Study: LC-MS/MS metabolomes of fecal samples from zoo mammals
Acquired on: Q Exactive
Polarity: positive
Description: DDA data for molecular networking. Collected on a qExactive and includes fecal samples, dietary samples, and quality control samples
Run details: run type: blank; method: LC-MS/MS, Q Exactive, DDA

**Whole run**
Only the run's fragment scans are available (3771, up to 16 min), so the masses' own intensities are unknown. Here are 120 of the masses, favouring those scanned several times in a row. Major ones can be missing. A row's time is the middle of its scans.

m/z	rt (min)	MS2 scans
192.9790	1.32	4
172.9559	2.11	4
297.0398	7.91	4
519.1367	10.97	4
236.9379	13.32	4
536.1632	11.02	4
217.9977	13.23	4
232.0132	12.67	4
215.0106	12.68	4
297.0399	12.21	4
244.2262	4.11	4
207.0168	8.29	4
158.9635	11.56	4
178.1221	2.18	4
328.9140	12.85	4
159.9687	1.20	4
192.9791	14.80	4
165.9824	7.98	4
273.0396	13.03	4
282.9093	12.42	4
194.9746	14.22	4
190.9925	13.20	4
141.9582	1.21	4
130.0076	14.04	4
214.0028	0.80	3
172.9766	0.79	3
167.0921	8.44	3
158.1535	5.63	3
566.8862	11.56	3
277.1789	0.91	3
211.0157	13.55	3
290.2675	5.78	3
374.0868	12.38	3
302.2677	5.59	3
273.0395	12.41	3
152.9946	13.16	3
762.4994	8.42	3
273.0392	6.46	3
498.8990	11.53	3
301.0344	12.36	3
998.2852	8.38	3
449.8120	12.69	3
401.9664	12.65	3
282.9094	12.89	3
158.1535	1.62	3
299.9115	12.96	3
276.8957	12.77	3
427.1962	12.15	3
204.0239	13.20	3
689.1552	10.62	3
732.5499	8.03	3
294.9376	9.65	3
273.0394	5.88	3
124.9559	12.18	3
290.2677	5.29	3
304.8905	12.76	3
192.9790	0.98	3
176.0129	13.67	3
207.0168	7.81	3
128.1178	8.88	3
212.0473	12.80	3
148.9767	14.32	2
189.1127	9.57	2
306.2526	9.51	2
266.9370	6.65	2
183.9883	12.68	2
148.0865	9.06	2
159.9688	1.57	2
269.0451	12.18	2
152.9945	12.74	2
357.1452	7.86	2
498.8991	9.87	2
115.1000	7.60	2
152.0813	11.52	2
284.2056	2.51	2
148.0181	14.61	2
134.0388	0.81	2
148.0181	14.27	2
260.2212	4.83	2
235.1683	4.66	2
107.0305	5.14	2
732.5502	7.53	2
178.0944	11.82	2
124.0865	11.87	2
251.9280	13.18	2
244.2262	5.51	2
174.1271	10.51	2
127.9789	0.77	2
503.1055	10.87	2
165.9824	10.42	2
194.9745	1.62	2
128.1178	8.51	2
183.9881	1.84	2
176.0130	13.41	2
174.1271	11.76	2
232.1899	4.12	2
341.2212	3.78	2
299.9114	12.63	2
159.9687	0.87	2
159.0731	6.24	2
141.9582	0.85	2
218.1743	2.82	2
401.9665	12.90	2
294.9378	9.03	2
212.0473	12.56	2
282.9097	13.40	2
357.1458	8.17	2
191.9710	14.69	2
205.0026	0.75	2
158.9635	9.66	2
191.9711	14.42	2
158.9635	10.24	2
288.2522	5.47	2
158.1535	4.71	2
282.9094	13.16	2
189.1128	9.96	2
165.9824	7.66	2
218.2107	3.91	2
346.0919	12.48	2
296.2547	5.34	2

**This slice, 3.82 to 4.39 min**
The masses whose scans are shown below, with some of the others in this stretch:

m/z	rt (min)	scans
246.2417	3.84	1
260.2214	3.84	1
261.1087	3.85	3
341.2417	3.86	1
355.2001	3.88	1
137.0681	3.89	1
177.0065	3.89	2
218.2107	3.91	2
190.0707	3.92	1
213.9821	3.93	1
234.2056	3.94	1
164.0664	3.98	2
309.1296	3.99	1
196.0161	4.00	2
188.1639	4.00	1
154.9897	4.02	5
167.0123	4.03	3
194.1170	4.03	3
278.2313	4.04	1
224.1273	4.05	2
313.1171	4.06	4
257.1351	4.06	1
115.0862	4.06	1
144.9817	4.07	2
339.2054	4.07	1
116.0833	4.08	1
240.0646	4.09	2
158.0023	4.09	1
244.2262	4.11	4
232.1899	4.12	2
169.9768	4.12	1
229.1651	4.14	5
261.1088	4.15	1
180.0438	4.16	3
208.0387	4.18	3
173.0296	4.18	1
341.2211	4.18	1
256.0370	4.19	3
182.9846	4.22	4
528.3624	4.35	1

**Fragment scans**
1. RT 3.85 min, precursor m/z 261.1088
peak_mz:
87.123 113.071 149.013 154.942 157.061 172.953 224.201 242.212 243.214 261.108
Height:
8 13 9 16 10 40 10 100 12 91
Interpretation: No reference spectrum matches. No confident formula. Fragments with one fitting formula: 157.061 C6H9N2O3+, 113.071 C5H9N2O+.

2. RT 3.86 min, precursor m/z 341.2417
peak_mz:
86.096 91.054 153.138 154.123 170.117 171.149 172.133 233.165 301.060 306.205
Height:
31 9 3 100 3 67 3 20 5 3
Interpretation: Best ion formula, uncertain: C18H33N2O4+.
Annotated peaks: m/z 171.149 C9H19N2O+ (C9H14O3 lost); m/z 154.123 C9H16NO+ (C9H17NO3 lost); m/z 91.054 C7H7+; m/z 86.096 C5H12N+

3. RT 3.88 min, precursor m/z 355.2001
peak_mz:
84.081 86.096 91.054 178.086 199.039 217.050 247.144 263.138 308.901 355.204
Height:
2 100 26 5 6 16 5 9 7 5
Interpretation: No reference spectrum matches. Tentative formulas, best first: C21H27N2O3+ 0.82. If right, neutral C21H26N2O3, [M+H]+. Assuming C21H27N2O3+: peaks explained: 263.138 C14H19N2O3+, 247.144 C14H19N2O2+, 199.039 C12H7O3+, 178.086 C10H12NO2+, 91.054 C7H7+, 86.096 C5H12N+.

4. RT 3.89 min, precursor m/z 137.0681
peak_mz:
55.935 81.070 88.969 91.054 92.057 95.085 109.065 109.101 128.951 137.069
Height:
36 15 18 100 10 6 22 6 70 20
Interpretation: The ion is C5H10N2NaO+. This ion alone may not settle the call. Much of the strong signal is not assigned to this ion.

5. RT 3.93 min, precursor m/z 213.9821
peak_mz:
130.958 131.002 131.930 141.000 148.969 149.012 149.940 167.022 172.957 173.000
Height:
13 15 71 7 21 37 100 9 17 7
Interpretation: Likely inorganic or metal-containing ion.

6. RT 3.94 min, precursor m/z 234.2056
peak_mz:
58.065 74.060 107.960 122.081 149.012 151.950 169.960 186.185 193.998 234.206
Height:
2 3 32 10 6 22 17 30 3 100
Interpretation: Best ion formula, uncertain: C12H28NO3+.

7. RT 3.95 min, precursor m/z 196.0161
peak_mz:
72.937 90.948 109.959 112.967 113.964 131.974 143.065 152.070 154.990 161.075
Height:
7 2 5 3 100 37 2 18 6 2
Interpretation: Reads as iron adduct ion (FeC6H10N3O+).

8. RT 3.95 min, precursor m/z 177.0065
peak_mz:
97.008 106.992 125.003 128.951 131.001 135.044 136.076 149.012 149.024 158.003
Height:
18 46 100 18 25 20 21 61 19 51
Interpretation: Reads as calcium adduct ion (CaC5H8NO2Na+).

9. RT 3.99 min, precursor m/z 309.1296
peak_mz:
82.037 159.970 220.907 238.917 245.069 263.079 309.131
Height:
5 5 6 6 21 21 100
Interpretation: Best ion formula, uncertain: C14H22NaO6+. This ion alone may not settle the call.

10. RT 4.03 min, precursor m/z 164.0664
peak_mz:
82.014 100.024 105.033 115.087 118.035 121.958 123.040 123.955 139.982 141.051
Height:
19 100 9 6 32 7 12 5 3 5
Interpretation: Reads as magnesium adduct ion (MgC6H10N3O+).

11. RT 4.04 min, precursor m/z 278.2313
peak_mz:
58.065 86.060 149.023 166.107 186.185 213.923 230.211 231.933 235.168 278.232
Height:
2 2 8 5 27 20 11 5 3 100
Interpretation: C14H32NO4+; most likely C14H31NO4 as [M+H]+. No structure assigned. Likely class: Organonitrogen compounds. This scan alone may not settle the call.
Ranked candidates for C14H31NO4 [M+H]+: CCCCCCCC[N+]([O-])(CCO)CCOCCO (in silico): 0.15; 3-[2,3-dihydroxypropyl(octyl)amino]propane-1,2-diol, CCCCCCCCN(CC(O)CO)CC(O)CO: 0.03; something else: 0.82
Annotated peaks: m/z 278.232 C14H32NO4+ (precursor); m/z 230.211 C13H28NO2+ (CH4O2 lost); m/z 186.185 C11H24NO+ (C3H8O3 lost); m/z 166.107 C6H16NO4+ (C8H16 lost); m/z 86.060 C4H8NO+; m/z 58.065 C3H8N+

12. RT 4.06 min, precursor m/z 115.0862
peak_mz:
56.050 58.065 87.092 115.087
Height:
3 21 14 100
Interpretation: [M+H]+ of C5H10N2O; best candidate, uncertain: 1,3-Dimethyl-2-imidazolidinone, CN1CCN(C)C1=O.
Ranked candidates for C5H10N2O [M+H]+: 1,3-Dimethyl-2-imidazolidinone, CN1CCN(C)C1=O: 0.68; 1-methylpiperazin-2-one, CN1CCNCC1=O: 0.07; something else: 0.25
Annotated peaks: m/z 115.087 C5H11N2O+ (precursor); m/z 87.092 C4H11N2+ (CO lost); m/z 58.065 C3H8N+ (C2H3NO lost); m/z 56.050 C3H6N+ (C2H5NO lost)

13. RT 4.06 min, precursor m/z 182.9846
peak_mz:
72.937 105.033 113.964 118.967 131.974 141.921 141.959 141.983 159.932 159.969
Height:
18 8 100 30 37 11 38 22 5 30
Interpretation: Likely inorganic or metal-containing ion.

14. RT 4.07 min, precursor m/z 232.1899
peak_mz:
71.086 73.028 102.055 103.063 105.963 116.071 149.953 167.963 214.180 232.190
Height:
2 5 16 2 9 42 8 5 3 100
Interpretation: C12H26NO3+; most likely C12H25NO3 as [M+H]+. No structure assigned.
Annotated peaks: m/z 232.190 C12H26NO3+ (precursor); m/z 214.180 C12H24NO2+ (H2O lost); m/z 116.071 C5H10NO2+ (C7H16O lost); m/z 102.055 C4H8NO2+ (C8H18O lost); m/z 73.028 C3H5O2+ (C9H21NO lost); m/z 71.086 C5H11+ (C7H15NO3 lost)

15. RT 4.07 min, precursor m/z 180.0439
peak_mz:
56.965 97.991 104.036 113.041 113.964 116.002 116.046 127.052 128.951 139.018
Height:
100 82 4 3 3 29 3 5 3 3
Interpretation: Reads as calcium adduct ion (CaC6H10N3O+).

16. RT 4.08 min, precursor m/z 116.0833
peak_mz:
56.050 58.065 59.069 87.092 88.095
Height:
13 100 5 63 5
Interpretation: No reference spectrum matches. No confident formula. Fragments with one fitting formula: 58.065 C3H8N+, 56.050 C3H6N+.

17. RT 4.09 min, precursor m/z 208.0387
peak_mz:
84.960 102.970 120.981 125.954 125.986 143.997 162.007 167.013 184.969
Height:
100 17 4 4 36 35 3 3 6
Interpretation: Reads as calcium adduct ion (CaC7H10N3O2+).

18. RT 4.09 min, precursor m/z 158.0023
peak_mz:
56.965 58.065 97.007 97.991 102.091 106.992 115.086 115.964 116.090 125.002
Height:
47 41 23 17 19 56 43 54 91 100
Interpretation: Reads as calcium adduct ion (CaC6H4N3+).

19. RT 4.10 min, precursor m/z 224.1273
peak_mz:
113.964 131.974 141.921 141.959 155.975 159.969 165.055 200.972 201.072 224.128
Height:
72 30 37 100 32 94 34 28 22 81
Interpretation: The ion is C12H18NO3+. This scan alone may not settle the call. Much of the strong signal is not assigned to this ion.

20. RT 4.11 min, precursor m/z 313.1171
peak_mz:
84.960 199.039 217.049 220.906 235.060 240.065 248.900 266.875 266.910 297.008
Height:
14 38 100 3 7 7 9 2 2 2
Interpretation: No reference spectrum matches. Tentative formulas, best first: C17H17N2O4+ 0.80. If right, neutral C17H16N2O4, [M+H]+. Assuming C17H17N2O4+: fragment formulas: 240.065 C14H10NO3+, 217.049 C12H9O4+, 199.039 C12H7O3+.

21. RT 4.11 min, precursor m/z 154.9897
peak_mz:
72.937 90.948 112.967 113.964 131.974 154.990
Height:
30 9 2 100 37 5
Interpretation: Likely inorganic or metal-containing ion.

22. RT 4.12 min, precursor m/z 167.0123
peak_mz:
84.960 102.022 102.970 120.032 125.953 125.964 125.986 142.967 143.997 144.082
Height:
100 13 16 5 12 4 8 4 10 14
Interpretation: Reads as calcium adduct ion (CaC5H7N2O2+).

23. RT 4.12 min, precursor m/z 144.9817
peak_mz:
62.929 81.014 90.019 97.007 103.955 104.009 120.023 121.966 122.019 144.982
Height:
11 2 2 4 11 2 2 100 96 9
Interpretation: Likely inorganic or metal-containing ion. This scan alone may not settle the call.

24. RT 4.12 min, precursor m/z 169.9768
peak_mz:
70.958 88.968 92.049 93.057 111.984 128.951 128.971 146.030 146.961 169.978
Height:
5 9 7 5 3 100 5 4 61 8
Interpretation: Likely inorganic or metal-containing ion.

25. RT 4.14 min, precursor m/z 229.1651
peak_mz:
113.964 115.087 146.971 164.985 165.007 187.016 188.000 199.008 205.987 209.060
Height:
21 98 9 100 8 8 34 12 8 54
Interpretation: The ion is C10H21N4O2+. This scan alone may not settle the call.

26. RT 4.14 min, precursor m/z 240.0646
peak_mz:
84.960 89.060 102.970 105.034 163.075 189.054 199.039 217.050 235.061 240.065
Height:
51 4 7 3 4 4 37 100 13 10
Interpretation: Reads as calcium adduct ion (CaC8H14N3O3+).

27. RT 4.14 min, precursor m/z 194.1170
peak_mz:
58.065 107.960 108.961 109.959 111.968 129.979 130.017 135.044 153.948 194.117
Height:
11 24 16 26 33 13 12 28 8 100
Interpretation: Best ion formula, uncertain: C11H16NO2+.

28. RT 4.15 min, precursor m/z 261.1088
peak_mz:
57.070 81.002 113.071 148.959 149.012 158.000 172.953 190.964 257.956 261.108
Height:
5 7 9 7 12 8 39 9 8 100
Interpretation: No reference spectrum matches. No confident formula. Fragments with one fitting formula: 113.071 C5H9N2O+, 57.070 C4H9+.

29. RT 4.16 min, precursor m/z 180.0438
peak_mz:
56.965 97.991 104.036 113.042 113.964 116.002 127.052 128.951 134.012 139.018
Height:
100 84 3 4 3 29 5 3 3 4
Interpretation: Reads as calcium adduct ion (CaC6H10N3O+).

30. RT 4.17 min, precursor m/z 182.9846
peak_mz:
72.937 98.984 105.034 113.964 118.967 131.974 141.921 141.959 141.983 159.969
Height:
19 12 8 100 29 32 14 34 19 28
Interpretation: Likely inorganic or metal-containing ion.

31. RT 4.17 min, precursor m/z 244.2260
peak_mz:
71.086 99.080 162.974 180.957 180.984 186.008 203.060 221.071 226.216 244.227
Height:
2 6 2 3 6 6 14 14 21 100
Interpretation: Best ion formula, uncertain: C14H30NO2+.

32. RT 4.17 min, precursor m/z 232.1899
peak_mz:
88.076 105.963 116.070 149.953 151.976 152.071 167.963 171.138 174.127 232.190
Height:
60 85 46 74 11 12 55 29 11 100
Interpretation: C12H26NO3+; most likely C12H25NO3 as [M+H]+. No structure assigned. Much of the strong signal is not assigned to this ion.

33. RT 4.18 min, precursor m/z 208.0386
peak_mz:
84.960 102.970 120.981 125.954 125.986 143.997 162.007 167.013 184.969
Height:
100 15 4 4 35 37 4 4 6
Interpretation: Reads as calcium adduct ion (CaC7H10N3O2+).

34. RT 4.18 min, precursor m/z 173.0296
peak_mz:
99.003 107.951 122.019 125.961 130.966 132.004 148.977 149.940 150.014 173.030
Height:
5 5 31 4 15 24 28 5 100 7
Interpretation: Likely inorganic or metal-containing ion. This scan alone may not settle the call.

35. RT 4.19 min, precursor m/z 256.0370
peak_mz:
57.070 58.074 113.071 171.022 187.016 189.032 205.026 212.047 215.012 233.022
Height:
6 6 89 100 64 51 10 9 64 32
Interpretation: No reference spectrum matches. No confident formula. Fragments with one fitting formula: 113.071 C5H9N2O+.

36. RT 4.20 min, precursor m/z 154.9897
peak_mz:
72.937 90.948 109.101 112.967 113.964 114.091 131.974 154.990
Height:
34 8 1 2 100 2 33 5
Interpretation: Likely inorganic or metal-containing ion.

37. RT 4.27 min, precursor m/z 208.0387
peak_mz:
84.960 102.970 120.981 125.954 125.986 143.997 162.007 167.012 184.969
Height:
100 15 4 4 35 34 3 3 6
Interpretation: Reads as calcium adduct ion (CaC7H10N3O2+).

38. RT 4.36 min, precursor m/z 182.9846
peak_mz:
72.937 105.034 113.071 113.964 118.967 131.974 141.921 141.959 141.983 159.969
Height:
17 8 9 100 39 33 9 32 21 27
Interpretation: Likely inorganic or metal-containing ion.

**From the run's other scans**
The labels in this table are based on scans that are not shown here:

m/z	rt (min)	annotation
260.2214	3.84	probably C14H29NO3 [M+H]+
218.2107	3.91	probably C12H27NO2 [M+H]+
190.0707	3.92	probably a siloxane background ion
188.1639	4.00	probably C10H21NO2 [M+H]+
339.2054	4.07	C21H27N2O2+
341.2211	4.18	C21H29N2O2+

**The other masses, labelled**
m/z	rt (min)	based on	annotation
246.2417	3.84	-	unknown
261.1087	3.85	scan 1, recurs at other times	unknown (perhaps background, or a peak's tail)
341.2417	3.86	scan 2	tentatively C18H33N2O4+
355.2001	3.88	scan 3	unknown
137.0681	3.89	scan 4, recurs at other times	probably C5H10N2NaO+ (the spectrum may be mixed) (perhaps background, or a peak's tail)
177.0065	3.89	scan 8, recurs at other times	probably a calcium adduct ion (perhaps background, or a peak's tail)
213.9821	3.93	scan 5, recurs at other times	probably an inorganic or metal-containing ion (perhaps background, or a peak's tail)
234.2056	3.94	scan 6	tentatively C12H28NO3+
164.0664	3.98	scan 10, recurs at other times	probably a magnesium adduct ion (perhaps background, or a peak's tail)
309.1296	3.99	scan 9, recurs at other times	tentatively C14H22NaO6+ (perhaps background, or a peak's tail)
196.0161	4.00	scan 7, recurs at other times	probably an iron adduct ion (perhaps background, or a peak's tail)
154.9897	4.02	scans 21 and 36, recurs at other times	probably an inorganic or metal-containing ion (perhaps background, or a peak's tail)
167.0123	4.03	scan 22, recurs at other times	probably a calcium adduct ion (perhaps background, or a peak's tail)
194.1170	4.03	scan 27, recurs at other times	tentatively C11H16NO2+ (perhaps background, or a peak's tail)
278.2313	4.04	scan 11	probably C14H31NO4 [M+H]+
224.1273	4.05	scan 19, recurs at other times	probably C12H18NO3+ (the spectrum may be mixed) (perhaps background, or a peak's tail)
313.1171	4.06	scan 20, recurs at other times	unknown (perhaps background, or a peak's tail)
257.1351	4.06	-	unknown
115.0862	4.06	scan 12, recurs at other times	tentatively 1,3-Dimethyl-2-imidazolidinone, C5H10N2O [M+H]+ (perhaps background, or a peak's tail)
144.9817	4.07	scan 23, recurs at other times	probably an inorganic or metal-containing ion (perhaps background, or a peak's tail)
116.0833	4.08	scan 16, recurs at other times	unknown (perhaps background, or a peak's tail)
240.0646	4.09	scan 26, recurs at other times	probably a calcium adduct ion (perhaps background, or a peak's tail)
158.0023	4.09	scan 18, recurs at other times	probably a calcium adduct ion (perhaps background, or a peak's tail)
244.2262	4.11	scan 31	tentatively C14H30NO2+
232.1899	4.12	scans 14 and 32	probably C12H25NO3 [M+H]+
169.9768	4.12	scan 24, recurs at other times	probably an inorganic or metal-containing ion (perhaps background, or a peak's tail)
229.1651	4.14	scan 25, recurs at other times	probably C10H21N4O2+ (perhaps background, or a peak's tail)
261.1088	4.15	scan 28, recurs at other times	unknown (perhaps background, or a peak's tail)
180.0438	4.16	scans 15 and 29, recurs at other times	probably a calcium adduct ion (perhaps background, or a peak's tail)
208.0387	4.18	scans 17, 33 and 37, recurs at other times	probably a calcium adduct ion (perhaps background, or a peak's tail)
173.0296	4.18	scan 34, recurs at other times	probably an inorganic or metal-containing ion (perhaps background, or a peak's tail)
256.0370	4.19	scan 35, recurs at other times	unknown (perhaps background, or a peak's tail)
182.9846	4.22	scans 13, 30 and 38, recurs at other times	probably an inorganic or metal-containing ion (perhaps background, or a peak's tail)
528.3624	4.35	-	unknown